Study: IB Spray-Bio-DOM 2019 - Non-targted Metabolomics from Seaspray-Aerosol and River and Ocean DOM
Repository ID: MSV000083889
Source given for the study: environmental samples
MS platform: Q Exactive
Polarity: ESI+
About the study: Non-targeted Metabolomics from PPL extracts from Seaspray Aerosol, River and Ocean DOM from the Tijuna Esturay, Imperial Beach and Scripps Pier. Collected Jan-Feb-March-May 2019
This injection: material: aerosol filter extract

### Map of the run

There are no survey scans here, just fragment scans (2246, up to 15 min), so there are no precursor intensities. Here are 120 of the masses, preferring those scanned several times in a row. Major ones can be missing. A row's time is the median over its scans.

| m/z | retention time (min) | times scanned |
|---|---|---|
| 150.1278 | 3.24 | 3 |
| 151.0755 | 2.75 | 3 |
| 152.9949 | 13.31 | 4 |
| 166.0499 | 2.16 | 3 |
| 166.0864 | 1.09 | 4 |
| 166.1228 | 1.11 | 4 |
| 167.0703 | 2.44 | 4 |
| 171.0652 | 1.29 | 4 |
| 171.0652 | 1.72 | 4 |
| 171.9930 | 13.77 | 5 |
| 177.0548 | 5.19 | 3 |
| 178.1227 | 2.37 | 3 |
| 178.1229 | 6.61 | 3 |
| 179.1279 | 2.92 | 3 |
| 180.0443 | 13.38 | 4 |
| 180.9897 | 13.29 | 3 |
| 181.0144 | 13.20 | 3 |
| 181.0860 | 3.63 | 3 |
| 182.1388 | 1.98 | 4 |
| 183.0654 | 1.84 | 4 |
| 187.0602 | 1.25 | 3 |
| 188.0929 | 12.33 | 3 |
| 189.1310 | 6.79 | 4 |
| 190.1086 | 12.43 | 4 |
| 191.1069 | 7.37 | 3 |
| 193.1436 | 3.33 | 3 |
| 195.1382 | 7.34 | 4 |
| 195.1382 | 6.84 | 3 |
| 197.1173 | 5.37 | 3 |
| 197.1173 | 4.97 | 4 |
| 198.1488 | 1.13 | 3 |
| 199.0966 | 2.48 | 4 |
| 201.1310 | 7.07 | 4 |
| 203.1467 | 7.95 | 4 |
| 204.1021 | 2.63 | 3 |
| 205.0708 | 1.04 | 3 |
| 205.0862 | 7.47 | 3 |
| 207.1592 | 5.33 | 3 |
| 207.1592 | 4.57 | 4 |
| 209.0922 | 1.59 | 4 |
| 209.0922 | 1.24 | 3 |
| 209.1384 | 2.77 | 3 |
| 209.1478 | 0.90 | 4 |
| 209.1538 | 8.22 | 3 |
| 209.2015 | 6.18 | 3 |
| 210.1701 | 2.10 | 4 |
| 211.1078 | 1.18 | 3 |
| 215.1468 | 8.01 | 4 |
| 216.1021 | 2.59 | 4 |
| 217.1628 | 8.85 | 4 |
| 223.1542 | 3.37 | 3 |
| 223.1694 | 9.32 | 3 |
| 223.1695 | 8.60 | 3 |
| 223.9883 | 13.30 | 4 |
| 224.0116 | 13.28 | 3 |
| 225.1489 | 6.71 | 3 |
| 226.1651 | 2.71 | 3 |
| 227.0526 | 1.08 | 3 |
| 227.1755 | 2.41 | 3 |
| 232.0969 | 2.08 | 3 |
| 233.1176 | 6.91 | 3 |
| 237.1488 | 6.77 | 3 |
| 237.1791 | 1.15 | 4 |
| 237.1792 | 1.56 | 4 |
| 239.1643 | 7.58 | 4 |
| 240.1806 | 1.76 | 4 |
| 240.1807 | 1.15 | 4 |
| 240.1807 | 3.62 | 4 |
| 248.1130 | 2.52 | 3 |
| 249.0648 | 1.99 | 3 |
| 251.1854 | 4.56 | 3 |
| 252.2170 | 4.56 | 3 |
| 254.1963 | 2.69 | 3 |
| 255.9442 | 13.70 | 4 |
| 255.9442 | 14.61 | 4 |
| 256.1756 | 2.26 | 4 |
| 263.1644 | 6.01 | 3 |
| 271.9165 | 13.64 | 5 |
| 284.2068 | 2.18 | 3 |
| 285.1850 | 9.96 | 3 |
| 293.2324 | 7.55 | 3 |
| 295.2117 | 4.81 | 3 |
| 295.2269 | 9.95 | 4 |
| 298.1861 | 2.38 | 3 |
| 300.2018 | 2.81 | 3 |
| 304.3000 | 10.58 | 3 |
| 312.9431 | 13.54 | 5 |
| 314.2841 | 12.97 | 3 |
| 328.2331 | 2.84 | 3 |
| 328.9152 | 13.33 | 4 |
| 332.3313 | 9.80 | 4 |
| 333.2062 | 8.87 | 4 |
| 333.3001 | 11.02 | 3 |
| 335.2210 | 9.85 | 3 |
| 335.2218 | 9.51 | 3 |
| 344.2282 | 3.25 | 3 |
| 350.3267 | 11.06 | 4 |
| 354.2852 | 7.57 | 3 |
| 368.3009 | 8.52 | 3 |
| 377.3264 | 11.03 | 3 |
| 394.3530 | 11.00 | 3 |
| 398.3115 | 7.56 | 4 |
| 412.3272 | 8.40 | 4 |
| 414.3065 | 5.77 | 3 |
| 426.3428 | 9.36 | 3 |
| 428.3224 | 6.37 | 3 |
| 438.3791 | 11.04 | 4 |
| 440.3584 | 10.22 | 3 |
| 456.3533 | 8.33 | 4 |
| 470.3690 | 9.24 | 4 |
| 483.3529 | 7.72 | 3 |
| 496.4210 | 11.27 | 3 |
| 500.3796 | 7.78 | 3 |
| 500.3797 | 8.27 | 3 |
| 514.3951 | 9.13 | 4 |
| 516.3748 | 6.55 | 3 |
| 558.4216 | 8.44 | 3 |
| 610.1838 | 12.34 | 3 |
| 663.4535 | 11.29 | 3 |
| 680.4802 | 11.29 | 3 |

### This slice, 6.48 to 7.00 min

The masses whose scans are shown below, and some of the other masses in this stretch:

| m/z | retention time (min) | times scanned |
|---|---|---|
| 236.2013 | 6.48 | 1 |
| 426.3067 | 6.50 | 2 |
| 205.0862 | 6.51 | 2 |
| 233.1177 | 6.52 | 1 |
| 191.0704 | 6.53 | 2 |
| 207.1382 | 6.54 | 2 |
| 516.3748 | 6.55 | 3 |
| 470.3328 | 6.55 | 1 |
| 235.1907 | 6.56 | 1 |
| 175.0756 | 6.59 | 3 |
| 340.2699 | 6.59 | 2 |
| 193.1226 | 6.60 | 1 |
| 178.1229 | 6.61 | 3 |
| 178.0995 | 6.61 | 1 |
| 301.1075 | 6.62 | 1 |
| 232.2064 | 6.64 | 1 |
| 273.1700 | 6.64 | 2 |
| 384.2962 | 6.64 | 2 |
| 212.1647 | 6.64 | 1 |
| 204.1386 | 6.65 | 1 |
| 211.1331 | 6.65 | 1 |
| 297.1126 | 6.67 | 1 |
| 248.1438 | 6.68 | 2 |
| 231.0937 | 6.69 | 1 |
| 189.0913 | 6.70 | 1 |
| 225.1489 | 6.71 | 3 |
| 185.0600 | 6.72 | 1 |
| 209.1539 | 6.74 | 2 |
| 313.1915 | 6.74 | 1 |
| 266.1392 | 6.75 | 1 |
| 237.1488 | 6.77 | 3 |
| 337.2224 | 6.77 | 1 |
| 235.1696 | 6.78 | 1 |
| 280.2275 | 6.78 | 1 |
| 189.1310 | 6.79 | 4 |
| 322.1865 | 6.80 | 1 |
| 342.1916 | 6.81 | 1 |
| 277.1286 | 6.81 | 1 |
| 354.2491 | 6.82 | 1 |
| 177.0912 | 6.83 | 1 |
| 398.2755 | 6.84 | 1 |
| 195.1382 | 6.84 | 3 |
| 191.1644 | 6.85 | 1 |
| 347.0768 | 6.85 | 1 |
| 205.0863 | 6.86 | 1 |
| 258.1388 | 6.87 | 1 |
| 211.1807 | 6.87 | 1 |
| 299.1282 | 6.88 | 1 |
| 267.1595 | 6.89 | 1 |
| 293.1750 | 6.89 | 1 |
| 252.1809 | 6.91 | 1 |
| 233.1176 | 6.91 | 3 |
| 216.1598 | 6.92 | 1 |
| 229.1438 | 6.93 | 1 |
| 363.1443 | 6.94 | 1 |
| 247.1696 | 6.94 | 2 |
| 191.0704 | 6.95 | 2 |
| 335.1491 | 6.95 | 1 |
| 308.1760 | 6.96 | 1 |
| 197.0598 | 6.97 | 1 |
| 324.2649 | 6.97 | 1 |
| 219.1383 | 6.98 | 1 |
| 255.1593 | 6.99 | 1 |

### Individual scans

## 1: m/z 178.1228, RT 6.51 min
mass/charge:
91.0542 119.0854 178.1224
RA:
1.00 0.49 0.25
The ion is C11H16NO+. Confidence 0.99. Class: Benzene and substituted derivatives.
Peak assignments:
91.0542 C7H7+
119.0854 C9H11+
178.1224 precursor

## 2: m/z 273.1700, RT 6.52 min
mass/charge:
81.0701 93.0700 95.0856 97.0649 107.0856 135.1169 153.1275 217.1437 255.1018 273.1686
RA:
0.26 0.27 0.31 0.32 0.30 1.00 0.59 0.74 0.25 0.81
The ion is C14H25O5+. This ion alone may not settle the call. Confidence 0.94.
Peak assignments:
81.0701 C6H9+
93.0700 C7H9+
95.0856 C7H11+
97.0649 C6H9O+
107.0856 C8H11+
135.1169 C10H15+
153.1275 C10H17O+
217.1437 C11H21O4+
273.1686 precursor

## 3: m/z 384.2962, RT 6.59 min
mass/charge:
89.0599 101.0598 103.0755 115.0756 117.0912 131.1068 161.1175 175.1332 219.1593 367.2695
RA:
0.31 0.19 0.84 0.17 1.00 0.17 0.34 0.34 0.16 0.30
Likely formula C18H38O7 ([M+NH4]+, ion C18H42NO7+). Confidence 0.97. Class: Organooxygen compounds.
Peak assignments:
89.0599 C4H9O2+
101.0598 C5H9O2+
103.0755 C5H11O2+
115.0756 C6H11O2+
117.0912 C6H13O2+
131.1068 C7H15O2+
161.1175 C8H17O3+
175.1332 C9H19O3+
367.2695 C18H39O7+

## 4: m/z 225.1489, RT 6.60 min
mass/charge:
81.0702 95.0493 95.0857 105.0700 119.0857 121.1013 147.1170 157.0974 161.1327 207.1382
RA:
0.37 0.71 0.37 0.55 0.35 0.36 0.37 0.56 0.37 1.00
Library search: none. Formula: undetermined. Mass differences fit H2O to 207.1382, CH2O2 + H2O to 161.1327. Small ions: 161.1327 C12H17+, 157.0974 C7H13N2O2+, 147.1170 C11H15+, 119.0857 C9H11+, 105.0700 C8H9+, 95.0857 C7H11+, 95.0493 C6H7O+, 81.0702 C6H9+.

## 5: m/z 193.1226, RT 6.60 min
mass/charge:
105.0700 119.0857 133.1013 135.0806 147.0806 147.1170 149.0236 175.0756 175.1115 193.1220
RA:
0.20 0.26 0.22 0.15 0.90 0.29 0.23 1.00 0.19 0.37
The ion is C12H17O2+. Confidence 1.00.
Peak assignments:
105.0700 C8H9+
119.0857 C9H11+
133.1013 C10H13+
135.0806 C9H11O+
147.0806 C10H11O+
147.1170 C11H15+
175.1115 C12H15O+
193.1220 precursor

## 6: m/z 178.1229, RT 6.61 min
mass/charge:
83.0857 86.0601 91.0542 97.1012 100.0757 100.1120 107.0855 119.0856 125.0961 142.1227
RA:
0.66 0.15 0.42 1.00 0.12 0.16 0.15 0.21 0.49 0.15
Likely formula C11H15NO ([M+H]+, ion C11H16NO+). Confidence 0.75.
Peak assignments:
83.0857 C6H11+
86.0601 C4H8NO+
91.0542 C7H7+
97.1012 C7H13+
100.0757 C5H10NO+
107.0855 C8H11+
119.0856 C9H11+
125.0961 C8H13O+

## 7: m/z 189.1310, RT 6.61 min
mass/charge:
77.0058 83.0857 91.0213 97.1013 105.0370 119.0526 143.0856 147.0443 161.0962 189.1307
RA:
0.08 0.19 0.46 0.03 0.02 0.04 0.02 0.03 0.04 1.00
[M+H]+ of C10H20OS; a weak lead is 1-hydroxysulfanyldec-1-ene, CCCCCCCCC=CSO or something close to it. Confidence 0.53.
Peak assignments:
77.0058 C2H5OS+
83.0857 C6H11+
91.0213 C3H7OS+
97.1013 C7H13+
105.0370 C4H9OS+
119.0526 C5H11OS+
189.1307 precursor

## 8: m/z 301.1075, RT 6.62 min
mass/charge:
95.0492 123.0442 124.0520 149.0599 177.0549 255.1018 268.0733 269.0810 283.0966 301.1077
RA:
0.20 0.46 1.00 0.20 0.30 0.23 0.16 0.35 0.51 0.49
The ion is C17H17O5+. Confidence 1.00.
Peak assignments:
95.0492 C6H7O+
123.0442 C7H7O2+
124.0520 C7H8O2+•
149.0599 C9H9O2+
177.0549 C10H9O3+
255.1018 C16H15O3+
268.0733 C16H12O4+•
269.0810 C16H13O4+
283.0966 C17H15O4+
301.1077 precursor

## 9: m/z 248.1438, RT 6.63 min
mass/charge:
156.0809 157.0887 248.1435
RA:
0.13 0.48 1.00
Likely formula C18H17N ([M+H]+, ion C18H18N+). Confidence 0.97.
Peak assignments:
156.0809 C11H10N+
157.0887 C11H11N+•
248.1435 precursor

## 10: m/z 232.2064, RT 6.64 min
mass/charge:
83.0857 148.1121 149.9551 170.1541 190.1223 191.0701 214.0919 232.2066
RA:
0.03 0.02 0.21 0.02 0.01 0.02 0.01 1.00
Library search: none. Formula: undetermined. Small ions: 148.1121 C10H14N+, 83.0857 C6H11+.

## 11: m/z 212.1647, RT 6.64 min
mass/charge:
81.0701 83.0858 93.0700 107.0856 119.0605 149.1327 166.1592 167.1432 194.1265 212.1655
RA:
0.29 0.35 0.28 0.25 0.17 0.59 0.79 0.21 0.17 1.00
The ion is C12H22NO2+. Confidence 1.00.
Peak assignments:
81.0701 C6H9+
83.0858 C6H11+
93.0700 C7H9+
107.0856 C8H11+
149.1327 C11H17+
166.1592 C11H20N+
167.1432 C11H19O+
212.1655 precursor

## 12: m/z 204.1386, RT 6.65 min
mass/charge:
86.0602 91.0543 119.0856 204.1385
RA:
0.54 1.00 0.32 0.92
The ion is C13H18NO+. Confidence 1.00.
Candidates for C13H19NO2 [M+H-H2O]+, with the chance of each:
4-(1-phenylpropan-2-ylamino)butanoic acid, CC(Cc1ccccc1)NCCCC(=O)O (in silico) 0.11
something else 0.89
Peak assignments:
86.0602 C4H8NO+
91.0543 C7H7+
119.0856 C9H11+
204.1385 precursor

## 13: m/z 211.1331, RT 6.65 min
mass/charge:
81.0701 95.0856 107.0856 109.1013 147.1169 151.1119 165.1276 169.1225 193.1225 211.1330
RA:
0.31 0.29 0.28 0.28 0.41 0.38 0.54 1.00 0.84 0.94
Likely formula C12H18O3 ([M+H]+, ion C12H19O3+). Confidence 0.77.
Peak assignments:
81.0701 C6H9+
95.0856 C7H11+
107.0856 C8H11+
109.1013 C8H13+
147.1169 C11H15+
151.1119 C10H15O+
165.1276 C11H17O+
169.1225 C10H17O2+
193.1225 C12H17O2+
211.1330 precursor

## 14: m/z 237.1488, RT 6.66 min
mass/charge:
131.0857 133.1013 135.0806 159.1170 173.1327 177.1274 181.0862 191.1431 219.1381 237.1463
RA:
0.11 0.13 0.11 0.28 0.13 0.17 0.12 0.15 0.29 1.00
Level 3: related to the [M+H]+ ion of parthenolide, C=C1C(=O)OC2C1CCC(C)=CCCC1(C)OC21, with -C (-12.0000 Da). That gives C14H20O3 ([M+H]+). The link is tentative.
Peak assignments:
131.0857 C10H11+
133.1013 C10H13+
135.0806 C9H11O+
159.1170 C12H15+
173.1327 C13H17+
177.1274 C12H17O+
191.1431 C13H19O+
219.1381 C14H19O2+
237.1463 precursor

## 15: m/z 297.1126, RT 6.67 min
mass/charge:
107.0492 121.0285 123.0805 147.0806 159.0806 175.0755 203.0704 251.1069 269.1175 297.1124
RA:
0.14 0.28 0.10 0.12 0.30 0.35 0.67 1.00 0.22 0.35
The ion is C18H17O4+. Confidence 1.00.
Peak assignments:
107.0492 C7H7O+
121.0285 C7H5O2+
123.0805 C8H11O+
147.0806 C10H11O+
159.0806 C11H11O+
175.0755 C11H11O2+
203.0704 C12H11O3+
251.1069 C17H15O2+
269.1175 C17H17O3+
297.1124 precursor

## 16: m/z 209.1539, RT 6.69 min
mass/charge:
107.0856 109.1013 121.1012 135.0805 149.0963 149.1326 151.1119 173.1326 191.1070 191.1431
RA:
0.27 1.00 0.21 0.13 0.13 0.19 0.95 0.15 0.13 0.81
The ion is C13H21O2+. Confidence 1.00.
Peak assignments:
107.0856 C8H11+
109.1013 C8H13+
135.0805 C9H11O+
149.0963 C10H13O+
149.1326 C11H17+
151.1119 C10H15O+
173.1326 C13H17+
191.1431 C13H19O+

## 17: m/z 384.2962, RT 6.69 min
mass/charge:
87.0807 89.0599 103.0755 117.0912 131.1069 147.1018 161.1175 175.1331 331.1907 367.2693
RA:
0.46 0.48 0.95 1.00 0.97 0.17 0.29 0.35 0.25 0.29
Likely formula C18H38O7 ([M+NH4]+, ion C18H42NO7+). Confidence 0.96.
Candidates for C18H38O7 [M+NH4]+, with the chance of each:
CCCOCCOCCOCCOCCOCCOCCOCCC 0.11
something else 0.89
Peak assignments:
87.0807 C5H11O+
89.0599 C4H9O2+
103.0755 C5H11O2+
117.0912 C6H13O2+
131.1069 C7H15O2+
147.1018 C7H15O3+
161.1175 C8H17O3+
175.1331 C9H19O3+
367.2693 C18H39O7+

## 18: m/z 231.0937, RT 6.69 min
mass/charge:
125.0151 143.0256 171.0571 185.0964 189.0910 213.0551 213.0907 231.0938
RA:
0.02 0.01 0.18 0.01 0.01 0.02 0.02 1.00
Best ion formula, uncertain: C14H16OP+.

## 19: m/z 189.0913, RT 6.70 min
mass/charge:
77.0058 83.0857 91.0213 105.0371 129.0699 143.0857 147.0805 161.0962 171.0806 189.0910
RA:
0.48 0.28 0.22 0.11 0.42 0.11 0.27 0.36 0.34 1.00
The ion is C12H13O2+. Confidence 1.00.
Peak assignments:
129.0699 C10H9+
143.0857 C11H11+
147.0805 C10H11O+
161.0962 C11H13O+
171.0806 C12H11O+
189.0910 precursor

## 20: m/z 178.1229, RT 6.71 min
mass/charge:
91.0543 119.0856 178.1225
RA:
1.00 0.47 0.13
The ion is C11H16NO+. Confidence 0.99. Class: Benzene and substituted derivatives.
Peak assignments:
91.0543 C7H7+
119.0856 C9H11+
178.1225 precursor

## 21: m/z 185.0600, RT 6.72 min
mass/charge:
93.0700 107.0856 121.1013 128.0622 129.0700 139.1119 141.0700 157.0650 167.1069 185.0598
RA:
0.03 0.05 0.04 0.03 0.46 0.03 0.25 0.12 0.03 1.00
Likely formula C12H8O2 ([M+H]+, ion C12H9O2+). Confidence 0.93.
Peak assignments:
129.0700 C10H9+
141.0700 C11H9+
157.0650 C11H9O+
185.0598 precursor

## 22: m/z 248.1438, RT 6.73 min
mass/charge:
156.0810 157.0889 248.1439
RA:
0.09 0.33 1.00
Likely formula C18H17N ([M+H]+, ion C18H18N+). Confidence 0.97.
Peak assignments:
156.0810 C11H10N+
157.0889 C11H11N+•
248.1439 precursor

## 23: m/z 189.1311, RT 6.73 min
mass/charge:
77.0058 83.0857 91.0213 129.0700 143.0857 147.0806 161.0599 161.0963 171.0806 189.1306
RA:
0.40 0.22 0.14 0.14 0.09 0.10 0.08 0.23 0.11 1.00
[M+H]+ of C10H20OS; a weak lead is 1-hydroxysulfanyldec-1-ene, CCCCCCCCC=CSO or something close to it. Confidence 0.53.
Peak assignments:
77.0058 C2H5OS+
83.0857 C6H11+
91.0213 C3H7OS+
189.1306 precursor

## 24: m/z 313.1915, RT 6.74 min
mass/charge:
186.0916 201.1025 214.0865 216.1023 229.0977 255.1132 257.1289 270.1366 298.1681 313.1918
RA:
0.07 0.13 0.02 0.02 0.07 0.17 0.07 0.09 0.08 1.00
Best ion formula, uncertain: C19H25N2O2+. Confidence 0.83.
Peak assignments:
186.0916 C12H12NO+
201.1025 C12H13N2O+
214.0865 C13H12NO2+
216.1023 C13H14NO2+
229.0977 C13H13N2O2+
255.1132 C15H15N2O2+
257.1289 C15H17N2O2+
270.1366 C16H18N2O2+•
298.1681 C18H22N2O2+•
313.1918 precursor

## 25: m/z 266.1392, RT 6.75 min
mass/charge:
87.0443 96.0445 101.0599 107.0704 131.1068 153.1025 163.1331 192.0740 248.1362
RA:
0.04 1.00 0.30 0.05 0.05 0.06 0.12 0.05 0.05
Best ion formula, uncertain: C14H20NO4+. Confidence 0.57.
Peak assignments:
87.0443 C4H7O2+
96.0445 C5H6NO+
101.0599 C5H9O2+
107.0704 C4H11O3+
131.1068 C7H15O2+

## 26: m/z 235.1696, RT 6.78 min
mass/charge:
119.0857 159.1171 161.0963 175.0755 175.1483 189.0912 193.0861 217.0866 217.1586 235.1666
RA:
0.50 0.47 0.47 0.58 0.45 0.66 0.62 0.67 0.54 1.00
Likely formula C15H22O2 ([M+H]+, ion C15H23O2+). Confidence 0.85.
Peak assignments:
119.0857 C9H11+
159.1171 C12H15+
161.0963 C11H13O+
175.1483 C13H19+
217.1586 C15H21O+
235.1666 precursor

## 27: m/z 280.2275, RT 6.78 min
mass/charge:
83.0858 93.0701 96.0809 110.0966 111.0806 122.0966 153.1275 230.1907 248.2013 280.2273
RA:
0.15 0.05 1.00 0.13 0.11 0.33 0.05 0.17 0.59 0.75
The ion is C17H30NO2+. Confidence 0.99.
Peak assignments:
83.0858 C6H11+
93.0701 C7H9+
96.0809 C6H10N+
110.0966 C7H12N+
111.0806 C7H11O+
122.0966 C8H12N+
153.1275 C10H17O+
230.1907 C16H24N+
248.2013 C16H26NO+
280.2273 precursor

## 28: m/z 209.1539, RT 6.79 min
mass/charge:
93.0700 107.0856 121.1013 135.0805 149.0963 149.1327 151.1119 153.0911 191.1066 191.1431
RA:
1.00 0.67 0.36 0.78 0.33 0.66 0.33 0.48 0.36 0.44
The ion is C13H21O2+. Confidence 1.00.
Peak assignments:
93.0700 C7H9+
107.0856 C8H11+
135.0805 C9H11O+
149.0963 C10H13O+
149.1327 C11H17+
151.1119 C10H15O+
153.0911 C9H13O2+
191.1431 C13H19O+

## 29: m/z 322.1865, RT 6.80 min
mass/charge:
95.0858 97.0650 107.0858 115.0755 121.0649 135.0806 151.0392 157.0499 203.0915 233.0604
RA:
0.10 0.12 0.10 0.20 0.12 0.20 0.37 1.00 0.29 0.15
Likely formula C14H24O7 ([M+NH4]+, ion C14H28NO7+). This scan alone may not settle the call. Confidence 0.79.
Peak assignments:
95.0858 C7H11+
97.0650 C6H9O+
107.0858 C8H11+
115.0755 C6H11O2+
121.0649 C8H9O+
135.0806 C9H11O+
151.0392 C8H7O3+
157.0499 C7H9O4+
203.0915 C9H15O5+

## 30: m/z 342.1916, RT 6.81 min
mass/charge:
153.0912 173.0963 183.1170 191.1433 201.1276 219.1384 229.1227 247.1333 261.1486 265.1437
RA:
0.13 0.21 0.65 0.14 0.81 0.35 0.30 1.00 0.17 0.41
Likely formula C17H24O6 ([M+NH4]+, ion C17H28NO6+). Confidence 0.96. Class: Prenol lipids.
Peak assignments:
153.0912 C9H13O2+
173.0963 C12H13O+
183.1170 C14H15+
191.1433 C13H19O+
201.1276 C14H17O+
219.1384 C14H19O2+
229.1227 C15H17O2+
247.1333 C15H19O3+
261.1486 C16H21O3+
265.1437 C15H21O4+

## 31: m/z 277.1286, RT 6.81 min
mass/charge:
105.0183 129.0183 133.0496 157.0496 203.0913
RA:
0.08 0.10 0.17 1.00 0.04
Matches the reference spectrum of Triethyl citrate. Formula C12H20O7, ion [M+H]+, structure CCOC(=O)CC(O)(CC(=O)OCC)C(=O)OCC.
Peak assignments:
105.0183 C3H5O4+
129.0183 C5H5O4+
133.0496 C5H9O4+
157.0496 C7H9O4+
203.0913 C9H15O5+

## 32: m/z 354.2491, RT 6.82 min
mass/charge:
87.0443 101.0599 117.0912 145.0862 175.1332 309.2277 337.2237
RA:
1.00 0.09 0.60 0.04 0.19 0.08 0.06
Likely formula C16H32O7 ([M+NH4]+, ion C16H36NO7+). This scan alone may not settle the call. Confidence 0.81.
Peak assignments:
87.0443 C4H7O2+
101.0599 C5H9O2+
117.0912 C6H13O2+
145.0862 C7H13O3+
175.1332 C9H19O3+
309.2277 C15H33O6+

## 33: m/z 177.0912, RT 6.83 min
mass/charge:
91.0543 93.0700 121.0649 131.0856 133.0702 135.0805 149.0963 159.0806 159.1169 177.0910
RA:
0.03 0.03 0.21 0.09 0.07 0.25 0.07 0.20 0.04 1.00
The ion is C11H13O2+. Confidence 1.00.
Peak assignments:
91.0543 C7H7+
93.0700 C7H9+
121.0649 C8H9O+
131.0856 C10H11+
135.0805 C9H11O+
149.0963 C10H13O+
159.0806 C11H11O+
177.0910 precursor

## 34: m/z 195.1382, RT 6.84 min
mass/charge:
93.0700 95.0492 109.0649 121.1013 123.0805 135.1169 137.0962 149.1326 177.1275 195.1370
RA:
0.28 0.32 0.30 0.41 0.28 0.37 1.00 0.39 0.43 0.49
The ion is C12H19O2+. Confidence 1.00.
Peak assignments:
93.0700 C7H9+
95.0492 C6H7O+
109.0649 C7H9O+
123.0805 C8H11O+
135.1169 C10H15+
137.0962 C9H13O+
149.1326 C11H17+
177.1275 C12H17O+
195.1370 precursor

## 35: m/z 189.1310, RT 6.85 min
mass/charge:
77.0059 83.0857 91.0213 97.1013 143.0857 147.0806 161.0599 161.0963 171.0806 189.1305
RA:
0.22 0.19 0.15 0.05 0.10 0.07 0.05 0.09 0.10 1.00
[M+H]+ of C10H20OS; a weak lead is 1-hydroxysulfanyldec-1-ene, CCCCCCCCC=CSO or something close to it.

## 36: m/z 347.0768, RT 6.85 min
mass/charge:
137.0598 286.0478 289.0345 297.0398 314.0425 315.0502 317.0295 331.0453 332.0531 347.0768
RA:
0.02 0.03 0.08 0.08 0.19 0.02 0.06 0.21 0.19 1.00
[M+H]+ of C17H14O8. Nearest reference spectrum Axillarin, O(C)c1c(O)cc2oc(-c3ccc(O)c(O)c3)c(OC)c(=O)c2c1O; the fit is partial, so an isomer is as likely.
Peak assignments:
286.0478 C15H10O6+•
289.0345 C14H9O7+
297.0398 C16H9O6+
314.0425 C16H10O7+•
315.0502 C16H11O7+
317.0295 C15H9O8+
331.0453 C16H11O8+
332.0531 C16H12O8+•
347.0768 precursor

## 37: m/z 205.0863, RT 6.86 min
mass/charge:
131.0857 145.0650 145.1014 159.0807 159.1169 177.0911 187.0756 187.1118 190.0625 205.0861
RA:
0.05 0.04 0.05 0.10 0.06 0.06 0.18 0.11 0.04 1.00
The ion is C12H13O3+. Confidence 0.98.
Peak assignments:
131.0857 C10H11+
145.0650 C10H9O+
159.0807 C11H11O+
177.0911 C11H13O2+
187.0756 C12H11O2+
190.0625 C11H10O3+•
205.0861 precursor

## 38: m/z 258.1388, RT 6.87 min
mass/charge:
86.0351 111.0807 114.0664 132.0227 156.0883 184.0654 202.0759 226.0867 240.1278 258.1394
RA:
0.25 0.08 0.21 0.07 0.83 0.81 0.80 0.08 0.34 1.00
C10H19N5OS, [M+H]+: Terbutrynesulfoxide or an isomer (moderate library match). CCNc1nc(NC(C)(C)C)nc(S(C)=O)n1.
Peak assignments:
114.0664 C4H8N3O+
132.0227 C3H6N3OS+
156.0883 C5H10N5O+
184.0654 C6H10N5S+
202.0759 C6H12N5OS+
240.1278 C10H18N5S+
258.1394 precursor

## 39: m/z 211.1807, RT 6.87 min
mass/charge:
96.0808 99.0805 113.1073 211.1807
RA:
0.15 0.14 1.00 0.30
Likely formula C12H22N2O ([M+H]+, ion C12H23N2O+). Confidence 0.91.
Candidates for C12H22N2O [M+H]+, with the chance of each:
N-(5-cyanopentyl)hexanamide, CCCCCC(=O)NCCCCCC#N 0.34
CC(C)(C)CC(=O)N1CCC2CNCC21 0.04
N-(cyclohexylideneamino)hexanamide, CCCCCC(=O)NN=C1CCCCC1 0.04
something else 0.58
Peak assignments:
96.0808 C6H10N+
99.0805 C6H11O+
113.1073 C6H13N2+
211.1807 precursor

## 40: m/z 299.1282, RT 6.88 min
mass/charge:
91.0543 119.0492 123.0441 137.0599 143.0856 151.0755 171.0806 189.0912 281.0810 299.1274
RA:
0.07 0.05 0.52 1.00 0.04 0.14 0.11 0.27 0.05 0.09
The ion is C18H19O4+. Confidence 1.00.
Peak assignments:
91.0543 C7H7+
119.0492 C8H7O+
123.0441 C7H7O2+
137.0599 C8H9O2+
143.0856 C11H11+
151.0755 C9H11O2+
171.0806 C12H11O+
189.0912 C12H13O2+
299.1274 precursor

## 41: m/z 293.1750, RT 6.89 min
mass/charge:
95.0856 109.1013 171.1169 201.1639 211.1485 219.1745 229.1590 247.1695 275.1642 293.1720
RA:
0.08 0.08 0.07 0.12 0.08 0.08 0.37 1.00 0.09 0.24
Level 3: related to the [M+H]+ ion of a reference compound, CC(C(=O)O)=C1CCC2(C)CCC(O)C(C)C2C1=O, with +C2H2 (+26.0157 Da). Formula C17H24O4, [M+H]+. Probably C2H2 more (two carbons and a double bond); the site is not known. The formula is firmer than the structure.
Peak assignments:
95.0856 C7H11+
109.1013 C8H13+
171.1169 C13H15+
201.1639 C15H21+
211.1485 C16H19+
219.1745 C15H23O+
229.1590 C16H21O+
247.1695 C16H23O2+
275.1642 C17H23O3+
293.1720 precursor

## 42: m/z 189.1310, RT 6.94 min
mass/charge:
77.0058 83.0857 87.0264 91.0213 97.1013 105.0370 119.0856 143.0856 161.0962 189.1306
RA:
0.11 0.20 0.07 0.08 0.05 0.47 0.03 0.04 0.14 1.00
Likely formula C10H20OS ([M+H]+, ion C10H21OS+). Confidence 0.83.
Candidates for C10H20OS [M+H]+, with the chance of each:
CCCCCCCCCC=S=O (in silico) 0.14
something else 0.86
Peak assignments:
77.0058 C2H5OS+
83.0857 C6H11+
87.0264 C4H7S+
91.0213 C3H7OS+
97.1013 C7H13+
105.0370 C4H9OS+
189.1306 precursor

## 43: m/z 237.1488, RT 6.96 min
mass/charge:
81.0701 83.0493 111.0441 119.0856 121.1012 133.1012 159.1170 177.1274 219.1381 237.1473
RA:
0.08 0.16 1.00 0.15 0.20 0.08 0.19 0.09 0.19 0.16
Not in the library, but it fragments like 7-methylidene-10-oxo-4-propan-2-ylundec-5-enoic acid (C=C(C=CC(CCC(=O)O)C(C)C)CCC(C)=O) offset by -16.0313 = -CH4. Formula C14H20O3, [M+H]+. The scaffold is a hypothesis.
Peak assignments:
81.0701 C6H9+
111.0441 C6H7O2+
119.0856 C9H11+
133.1012 C10H13+
159.1170 C12H15+
177.1274 C12H17O+
219.1381 C14H19O2+
237.1473 precursor

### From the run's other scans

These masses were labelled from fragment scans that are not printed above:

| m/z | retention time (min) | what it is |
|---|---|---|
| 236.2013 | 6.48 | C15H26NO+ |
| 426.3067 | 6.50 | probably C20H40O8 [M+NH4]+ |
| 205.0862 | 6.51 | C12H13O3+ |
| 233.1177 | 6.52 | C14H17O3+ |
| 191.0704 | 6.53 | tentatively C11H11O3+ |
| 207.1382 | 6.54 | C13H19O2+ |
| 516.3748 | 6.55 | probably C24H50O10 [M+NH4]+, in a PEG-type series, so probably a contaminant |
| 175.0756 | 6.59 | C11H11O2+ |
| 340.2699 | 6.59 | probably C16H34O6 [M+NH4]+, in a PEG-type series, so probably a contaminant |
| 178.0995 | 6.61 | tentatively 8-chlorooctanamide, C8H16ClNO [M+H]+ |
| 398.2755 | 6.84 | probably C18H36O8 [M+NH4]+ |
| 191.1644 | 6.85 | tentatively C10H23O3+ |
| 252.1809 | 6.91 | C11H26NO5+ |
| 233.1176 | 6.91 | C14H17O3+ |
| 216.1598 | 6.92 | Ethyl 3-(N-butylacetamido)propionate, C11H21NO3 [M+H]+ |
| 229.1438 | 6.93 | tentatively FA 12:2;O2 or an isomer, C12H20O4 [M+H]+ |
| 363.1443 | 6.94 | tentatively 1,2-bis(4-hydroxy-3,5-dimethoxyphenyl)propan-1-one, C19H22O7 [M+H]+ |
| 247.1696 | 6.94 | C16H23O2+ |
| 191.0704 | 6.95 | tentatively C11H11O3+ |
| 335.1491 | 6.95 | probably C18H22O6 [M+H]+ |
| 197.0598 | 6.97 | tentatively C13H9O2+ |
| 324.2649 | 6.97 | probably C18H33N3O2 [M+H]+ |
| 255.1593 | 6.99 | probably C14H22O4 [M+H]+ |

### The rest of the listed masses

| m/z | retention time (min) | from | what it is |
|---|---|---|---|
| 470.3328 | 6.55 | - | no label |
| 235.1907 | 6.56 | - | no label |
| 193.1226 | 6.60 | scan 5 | C12H17O2+ |
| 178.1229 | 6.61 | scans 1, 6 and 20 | probably C11H15NO [M+H]+ |
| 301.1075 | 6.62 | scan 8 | C17H17O5+ |
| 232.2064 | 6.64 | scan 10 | no label |
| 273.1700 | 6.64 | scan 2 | probably C14H25O5+ |
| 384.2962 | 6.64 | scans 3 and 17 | probably C18H38O7 [M+NH4]+, in a PEG-type series, so probably a contaminant |
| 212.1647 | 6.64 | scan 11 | C12H22NO2+ |
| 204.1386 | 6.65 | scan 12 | C13H18NO+ |
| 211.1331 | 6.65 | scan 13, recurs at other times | probably C12H18O3 [M+H]+ (perhaps background, or a peak's tail) |
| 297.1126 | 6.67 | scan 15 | C18H17O4+ |
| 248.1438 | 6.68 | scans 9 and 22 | probably C18H17N [M+H]+ |
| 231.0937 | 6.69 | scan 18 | tentatively C14H16OP+ |
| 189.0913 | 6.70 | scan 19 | C12H13O2+ |
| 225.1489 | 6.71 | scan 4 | no label |
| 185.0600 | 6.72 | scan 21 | probably C12H8O2 [M+H]+ |
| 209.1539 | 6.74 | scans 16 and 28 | C13H21O2+ |
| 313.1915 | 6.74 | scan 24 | tentatively C19H25N2O2+ |
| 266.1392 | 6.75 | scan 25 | tentatively C14H20NO4+ |
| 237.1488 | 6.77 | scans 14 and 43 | probably C14H20O3 [M+H]+ |
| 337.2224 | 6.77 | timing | probably [M+H]+ of the molecule that gives 354.2491 (C16H32O7) |
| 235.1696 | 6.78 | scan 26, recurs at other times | probably C15H22O2 [M+H]+ (perhaps background, or a peak's tail) |
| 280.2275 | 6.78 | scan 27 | C17H30NO2+ |
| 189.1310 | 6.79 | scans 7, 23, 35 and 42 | tentatively 1-hydroxysulfanyldec-1-ene or an isomer, C10H20OS [M+H]+ |
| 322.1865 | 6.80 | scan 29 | probably C14H24O7 [M+NH4]+ |
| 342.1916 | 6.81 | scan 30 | probably C17H24O6 [M+NH4]+ |
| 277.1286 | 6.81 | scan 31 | putatively Triethyl citrate, C12H20O7 [M+H]+, usually a lab contaminant |
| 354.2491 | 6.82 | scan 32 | probably C16H32O7 [M+NH4]+ |
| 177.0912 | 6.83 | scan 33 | C11H13O2+ |
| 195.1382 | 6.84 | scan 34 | C12H19O2+ |
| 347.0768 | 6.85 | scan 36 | tentatively Axillarin or an isomer, C17H14O8 [M+H]+ |
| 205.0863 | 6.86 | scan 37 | C12H13O3+ |
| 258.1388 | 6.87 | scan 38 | tentatively Terbutrynesulfoxide or an isomer, C10H19N5OS [M+H]+ |
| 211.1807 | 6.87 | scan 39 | probably C12H22N2O [M+H]+ |
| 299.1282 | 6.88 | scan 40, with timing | probably [M+H-2H2O]+ of the molecule that gives 335.1491 (C18H22O6) |
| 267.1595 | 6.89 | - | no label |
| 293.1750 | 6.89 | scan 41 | probably C17H24O4 [M+H]+ |
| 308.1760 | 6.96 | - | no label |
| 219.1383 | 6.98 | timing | probably [M+H-2H2O]+ of the molecule that gives 255.1593 (C14H22O4) |

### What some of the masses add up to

- At 6.82 min, 2 masses probably come from one molecule, C16H32O7: 354.2491 [M+NH4]+ and 337.2224 [M+H]+.
- At 6.95 min, 2 masses probably come from one molecule, C18H22O6: 335.1491 [M+H]+ and 299.1282 [M+H-2H2O]+.
- At 6.99 min, 2 masses probably come from one molecule, C14H22O4: 255.1593 [M+H]+ and 219.1383 [M+H-2H2O]+.